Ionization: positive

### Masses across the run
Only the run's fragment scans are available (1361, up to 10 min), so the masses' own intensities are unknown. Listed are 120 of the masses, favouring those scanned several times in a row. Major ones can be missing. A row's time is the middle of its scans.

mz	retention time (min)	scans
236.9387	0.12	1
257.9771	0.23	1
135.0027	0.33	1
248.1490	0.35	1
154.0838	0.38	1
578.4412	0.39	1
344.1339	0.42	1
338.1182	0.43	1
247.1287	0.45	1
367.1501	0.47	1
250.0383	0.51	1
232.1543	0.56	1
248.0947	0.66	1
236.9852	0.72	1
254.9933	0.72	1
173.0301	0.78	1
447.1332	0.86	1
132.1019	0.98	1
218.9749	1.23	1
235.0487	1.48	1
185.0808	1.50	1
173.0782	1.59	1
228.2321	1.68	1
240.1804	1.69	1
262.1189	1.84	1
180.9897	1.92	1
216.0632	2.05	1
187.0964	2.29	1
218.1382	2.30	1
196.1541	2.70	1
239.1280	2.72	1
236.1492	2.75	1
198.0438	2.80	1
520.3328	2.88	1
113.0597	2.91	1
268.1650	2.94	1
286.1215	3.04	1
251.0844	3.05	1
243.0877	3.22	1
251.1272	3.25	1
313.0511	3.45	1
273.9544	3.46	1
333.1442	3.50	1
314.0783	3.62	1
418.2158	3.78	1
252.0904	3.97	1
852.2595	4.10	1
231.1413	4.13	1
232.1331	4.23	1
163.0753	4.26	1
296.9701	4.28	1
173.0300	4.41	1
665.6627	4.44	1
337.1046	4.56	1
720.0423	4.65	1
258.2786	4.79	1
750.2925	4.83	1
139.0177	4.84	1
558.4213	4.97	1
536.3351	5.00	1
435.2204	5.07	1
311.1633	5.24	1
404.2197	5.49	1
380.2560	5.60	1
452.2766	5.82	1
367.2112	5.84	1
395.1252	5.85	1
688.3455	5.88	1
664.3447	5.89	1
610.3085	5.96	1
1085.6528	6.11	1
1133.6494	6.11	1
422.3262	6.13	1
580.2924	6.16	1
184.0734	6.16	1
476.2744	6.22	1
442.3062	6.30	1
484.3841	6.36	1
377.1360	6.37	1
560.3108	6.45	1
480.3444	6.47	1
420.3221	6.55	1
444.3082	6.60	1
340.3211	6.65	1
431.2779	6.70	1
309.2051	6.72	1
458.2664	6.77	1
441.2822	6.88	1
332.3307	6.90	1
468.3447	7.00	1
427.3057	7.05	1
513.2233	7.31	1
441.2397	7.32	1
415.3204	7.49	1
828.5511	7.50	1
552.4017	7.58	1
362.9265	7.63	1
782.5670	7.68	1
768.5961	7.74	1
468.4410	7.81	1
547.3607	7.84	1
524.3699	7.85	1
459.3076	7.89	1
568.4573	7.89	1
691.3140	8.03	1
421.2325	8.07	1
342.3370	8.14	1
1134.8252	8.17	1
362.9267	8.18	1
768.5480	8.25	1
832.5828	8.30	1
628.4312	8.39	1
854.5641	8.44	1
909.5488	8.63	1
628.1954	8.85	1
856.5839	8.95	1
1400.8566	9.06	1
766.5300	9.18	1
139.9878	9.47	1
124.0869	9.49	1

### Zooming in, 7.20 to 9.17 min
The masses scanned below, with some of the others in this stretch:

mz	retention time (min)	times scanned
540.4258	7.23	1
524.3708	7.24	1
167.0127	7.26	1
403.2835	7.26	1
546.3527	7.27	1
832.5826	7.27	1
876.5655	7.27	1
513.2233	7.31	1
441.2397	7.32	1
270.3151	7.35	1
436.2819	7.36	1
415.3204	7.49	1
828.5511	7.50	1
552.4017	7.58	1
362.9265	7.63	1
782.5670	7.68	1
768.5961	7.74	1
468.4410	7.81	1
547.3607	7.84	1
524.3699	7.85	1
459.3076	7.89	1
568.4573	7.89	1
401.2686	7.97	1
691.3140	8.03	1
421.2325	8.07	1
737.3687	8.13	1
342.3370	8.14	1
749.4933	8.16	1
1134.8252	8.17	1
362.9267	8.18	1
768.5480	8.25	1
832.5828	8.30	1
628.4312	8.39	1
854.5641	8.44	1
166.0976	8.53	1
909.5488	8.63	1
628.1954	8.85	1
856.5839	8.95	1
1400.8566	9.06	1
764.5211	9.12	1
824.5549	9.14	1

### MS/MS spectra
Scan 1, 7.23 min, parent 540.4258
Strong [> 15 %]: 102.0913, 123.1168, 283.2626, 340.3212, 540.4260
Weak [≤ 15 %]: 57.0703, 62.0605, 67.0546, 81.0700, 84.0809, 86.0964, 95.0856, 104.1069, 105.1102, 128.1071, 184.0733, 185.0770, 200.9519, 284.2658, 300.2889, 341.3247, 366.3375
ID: C31H58NO6+; most likely C31H57NO6 as [M+H]+. No structure assigned. Confidence 0.94.
Fragment ions:
- 540.4260 precursor
- 340.3212 C21H42NO2+
- 283.2626 C18H35O2+
- 123.1168 C9H15+
- 104.1069 C5H14NO+
- 102.0913 C5H12NO+
- 84.0809 C5H10N+
- 81.0700 C6H9+
Chance of each structure for C31H57NO6 [M+H]+:
- CCCCCCCCCCCCCCCC(=O)OCCN1C(C)(C)CC(OC(=O)CCC(=O)O)CC1(C)C (in silico) 23%
- none of these 77%

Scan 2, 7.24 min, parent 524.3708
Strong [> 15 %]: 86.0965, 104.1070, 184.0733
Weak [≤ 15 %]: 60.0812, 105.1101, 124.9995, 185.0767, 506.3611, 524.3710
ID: Level 3: LPC 18:0 | C26H54NO7P | [M+H]+.
Fragment ions:
- 524.3710 precursor
- 506.3611 C26H53NO6P+ loss of H2O
- 184.0733 C5H15NO4P+
- 124.9995 C2H6O4P+
- 104.1070 C5H14NO+
- 86.0965 C5H12N+
- 60.0812 C3H10N+

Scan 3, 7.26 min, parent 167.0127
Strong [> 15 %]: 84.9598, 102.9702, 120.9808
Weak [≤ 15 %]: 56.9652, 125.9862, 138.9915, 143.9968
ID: Likely inorganic or metal-containing ion. Confidence 0.80.

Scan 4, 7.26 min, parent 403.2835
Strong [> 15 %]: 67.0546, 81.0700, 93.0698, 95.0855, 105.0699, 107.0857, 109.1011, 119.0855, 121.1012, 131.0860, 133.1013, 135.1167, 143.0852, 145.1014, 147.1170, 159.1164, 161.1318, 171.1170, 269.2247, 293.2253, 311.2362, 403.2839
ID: Likely the lipid MG 22:6 (C25H38O4, [M+H]+). Confidence 0.78.
Fragment ions:
- 403.2839 precursor
- 311.2362 C22H31O+ loss of C3H8O3
- 171.1170 C13H15+
- 161.1318 C12H17+
- 159.1164 C12H15+
- 147.1170 C11H15+
- 145.1014 C11H13+
- 143.0852 C11H11+
- 135.1167 C10H15+
- 133.1013 C10H13+
- 131.0860 C10H11+
- 121.1012 C9H13+
- 119.0855 C9H11+
- 109.1011 C8H13+
- 107.0857 C8H11+
- 105.0699 C8H9+
- 95.0855 C7H11+
- 93.0698 C7H9+
- 81.0700 C6H9+
- 67.0546 C5H7+

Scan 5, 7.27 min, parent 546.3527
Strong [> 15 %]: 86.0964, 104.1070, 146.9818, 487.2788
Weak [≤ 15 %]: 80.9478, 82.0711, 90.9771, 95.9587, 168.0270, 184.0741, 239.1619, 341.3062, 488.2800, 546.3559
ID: Elutes with scan 2, and the two masses fit one molecule, C26H54NO7P, as [M+H]+ there and [M+Na]+ here. The ion is then C26H54NNaO7P+.
Fragment ions:
- 546.3559 precursor
- 487.2788 C23H45NaO7P+ loss of C3H9N
- 341.3062 C21H41O3+
- 146.9818 C2H5NaO4P+
- 104.1070 C5H14NO+
- 86.0964 C5H12N+

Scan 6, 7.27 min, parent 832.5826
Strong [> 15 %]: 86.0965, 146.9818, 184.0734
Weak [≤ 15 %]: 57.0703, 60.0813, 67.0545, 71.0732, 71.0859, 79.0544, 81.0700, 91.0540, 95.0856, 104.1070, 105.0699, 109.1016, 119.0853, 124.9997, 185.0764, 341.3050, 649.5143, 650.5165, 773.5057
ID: Tentative composition C46H84NNaO8P+. Confidence 0.81. Class: Glycerophospholipids.
Fragment ions:
- 146.9818 C2H5NaO4P+
- 95.0856 C7H11+
- 86.0965 C5H12N+

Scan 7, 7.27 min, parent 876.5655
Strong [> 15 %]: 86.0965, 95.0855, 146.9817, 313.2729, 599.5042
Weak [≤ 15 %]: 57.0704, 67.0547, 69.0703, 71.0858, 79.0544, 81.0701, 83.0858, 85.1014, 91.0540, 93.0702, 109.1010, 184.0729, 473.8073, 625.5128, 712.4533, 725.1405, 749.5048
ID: Fragments with one fitting formula: 109.1010 C8H13+, 95.0855 C7H11+, 91.0540 C7H7+, 86.0965 C5H12N+, 85.1014 C6H13+, 83.0858 C6H11+, 81.0701 C6H9+, 79.0544 C6H7+, 71.0858 C5H11+, 69.0703 C5H9+, 67.0547 C5H7+, 57.0704 C4H9+.

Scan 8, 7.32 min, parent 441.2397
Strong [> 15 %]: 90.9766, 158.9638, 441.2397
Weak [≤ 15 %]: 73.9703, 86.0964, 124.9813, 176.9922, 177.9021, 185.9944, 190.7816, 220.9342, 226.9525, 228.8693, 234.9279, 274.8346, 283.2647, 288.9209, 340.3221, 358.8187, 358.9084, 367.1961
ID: Elutes with scan 4, and together they fit one molecule, C25H38O4, as [M+H]+ there and [M+K]+ here. The ion is then C25H38KO4+.

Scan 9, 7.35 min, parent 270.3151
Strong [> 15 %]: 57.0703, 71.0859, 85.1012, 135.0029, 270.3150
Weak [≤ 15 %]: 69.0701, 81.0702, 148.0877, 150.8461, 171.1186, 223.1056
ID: Ion formula C18H40N+; adduct and structure open. Confidence 1.00.
Fragment ions:
- 270.3150 precursor
- 85.1012 C6H13+ loss of C12H27N
- 71.0859 C5H11+ loss of C13H29N
- 69.0701 C5H9+
- 57.0703 C4H9+

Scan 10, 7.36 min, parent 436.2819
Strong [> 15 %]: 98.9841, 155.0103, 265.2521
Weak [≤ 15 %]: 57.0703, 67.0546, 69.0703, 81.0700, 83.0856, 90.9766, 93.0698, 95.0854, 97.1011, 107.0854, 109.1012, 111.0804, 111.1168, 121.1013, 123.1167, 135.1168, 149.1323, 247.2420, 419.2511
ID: Tentative composition C21H43NO6P+. Confidence 0.89. Class: Glycerophospholipids.
Fragment ions:
- 265.2521 C18H33O+ loss of C3H10NO5P
- 247.2420 C18H31+
- 155.0103 C3H8O5P+
- 149.1323 C11H17+
- 135.1168 C10H15+
- 123.1167 C9H15+
- 121.1013 C9H13+
- 109.1012 C8H13+
- 98.9841 H4O4P+
- 97.1011 C7H13+
- 95.0854 C7H11+
- 83.0856 C6H11+
- 81.0700 C6H9+
- 69.0703 C5H9+
- 67.0546 C5H7+

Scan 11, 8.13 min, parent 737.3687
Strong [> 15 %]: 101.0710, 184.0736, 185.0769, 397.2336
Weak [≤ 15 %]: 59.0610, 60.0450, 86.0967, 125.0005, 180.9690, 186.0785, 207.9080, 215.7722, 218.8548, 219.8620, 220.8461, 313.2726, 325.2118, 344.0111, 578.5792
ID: Fragments with one fitting formula: 101.0710 C4H9N2O+, 86.0967 C5H12N+.

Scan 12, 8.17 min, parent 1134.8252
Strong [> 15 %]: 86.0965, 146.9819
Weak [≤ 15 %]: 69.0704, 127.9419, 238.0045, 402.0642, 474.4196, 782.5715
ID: Fragments with one fitting formula: 86.0965 C5H12N+, 69.0704 C5H9+. Possible markers: 86.0965 (leucine or isoleucine immonium).

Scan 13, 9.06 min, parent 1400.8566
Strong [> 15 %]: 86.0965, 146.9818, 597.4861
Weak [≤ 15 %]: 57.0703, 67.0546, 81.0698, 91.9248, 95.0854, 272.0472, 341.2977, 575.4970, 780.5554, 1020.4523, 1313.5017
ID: Fragments with one fitting formula: 95.0854 C7H11+, 86.0965 C5H12N+. Possible markers: 86.0965 (leucine or isoleucine immonium).

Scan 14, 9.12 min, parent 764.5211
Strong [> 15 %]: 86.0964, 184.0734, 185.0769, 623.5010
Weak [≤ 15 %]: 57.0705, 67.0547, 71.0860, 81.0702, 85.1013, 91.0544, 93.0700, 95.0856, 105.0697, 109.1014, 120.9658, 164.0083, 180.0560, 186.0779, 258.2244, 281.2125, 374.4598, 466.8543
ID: Tentative composition C43H75NO8P+. Confidence 0.76.
Fragment ions:
- 184.0734 C5H15NO4P+
- 109.1014 C8H13+
- 105.0697 C8H9+
- 95.0856 C7H11+
- 93.0700 C7H9+
- 91.0544 C7H7+
- 86.0964 C5H12N+
- 85.1013 C6H13+
- 81.0702 C6H9+
- 71.0860 C5H11+
- 67.0547 C5H7+
- 57.0705 C4H9+

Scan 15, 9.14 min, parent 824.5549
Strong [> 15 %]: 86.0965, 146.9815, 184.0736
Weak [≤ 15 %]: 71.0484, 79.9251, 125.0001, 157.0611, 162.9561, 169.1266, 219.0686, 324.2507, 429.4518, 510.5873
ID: Tentative composition C47H80NNaO7P+. Another ion of the same compound would help confirm this. Confidence 0.55.
Fragment ions:
- 146.9815 C2H5NaO4P+
- 86.0965 C5H12N+

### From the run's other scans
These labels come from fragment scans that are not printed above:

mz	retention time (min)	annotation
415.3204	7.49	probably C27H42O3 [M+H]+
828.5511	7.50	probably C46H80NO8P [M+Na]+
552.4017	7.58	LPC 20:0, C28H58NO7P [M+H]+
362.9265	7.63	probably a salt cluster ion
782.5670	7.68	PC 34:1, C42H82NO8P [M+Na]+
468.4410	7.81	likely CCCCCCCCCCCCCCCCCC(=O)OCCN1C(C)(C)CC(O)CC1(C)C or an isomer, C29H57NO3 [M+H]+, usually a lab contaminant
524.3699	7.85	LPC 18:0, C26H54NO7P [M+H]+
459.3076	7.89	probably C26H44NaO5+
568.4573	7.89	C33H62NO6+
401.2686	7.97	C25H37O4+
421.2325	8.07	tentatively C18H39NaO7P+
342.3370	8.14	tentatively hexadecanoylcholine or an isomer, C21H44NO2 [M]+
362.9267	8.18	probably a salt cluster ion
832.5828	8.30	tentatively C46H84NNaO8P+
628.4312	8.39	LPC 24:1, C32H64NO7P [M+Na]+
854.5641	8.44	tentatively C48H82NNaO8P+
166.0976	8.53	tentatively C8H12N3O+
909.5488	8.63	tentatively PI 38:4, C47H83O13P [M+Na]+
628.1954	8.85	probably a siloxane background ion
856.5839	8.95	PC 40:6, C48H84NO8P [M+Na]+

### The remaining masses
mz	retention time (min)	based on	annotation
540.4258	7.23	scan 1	probably C31H57NO6 [M+H]+
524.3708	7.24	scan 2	LPC 18:0, C26H54NO7P [M+H]+
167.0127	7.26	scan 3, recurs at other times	probably an inorganic or metal-containing ion (perhaps background, or a peak's tail)
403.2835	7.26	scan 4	likely MG 22:6, C25H38O4 [M+H]+
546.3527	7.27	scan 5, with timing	probably [M+Na]+ of the molecule that gives 524.3708 (LPC 18:0)
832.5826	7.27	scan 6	tentatively C46H84NNaO8P+
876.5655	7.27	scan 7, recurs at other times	unknown (perhaps background, or a peak's tail)
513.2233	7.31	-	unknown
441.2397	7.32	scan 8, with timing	probably [M+K]+ of the molecule that gives 403.2835 (likely MG 22:6)
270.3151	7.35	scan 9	C18H40N+
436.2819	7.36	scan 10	tentatively C21H43NO6P+
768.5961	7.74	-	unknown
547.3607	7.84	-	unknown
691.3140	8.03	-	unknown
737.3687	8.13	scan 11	unknown
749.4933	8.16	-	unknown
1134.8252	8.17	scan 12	unknown
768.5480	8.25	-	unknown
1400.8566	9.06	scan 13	unknown
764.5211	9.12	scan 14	tentatively C43H75NO8P+
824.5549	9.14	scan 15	tentatively C47H80NNaO7P+

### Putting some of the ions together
- At 7.24 min, 2 masses probably come from one molecule, LPC 18:0 (C26H54NO7P): 524.3708 [M+H]+ and 546.3527 [M+Na]+.
- At 7.26 min, 2 masses probably come from one molecule, likely MG 22:6 (C25H38O4): 403.2835 [M+H]+ and 441.2397 [M+K]+.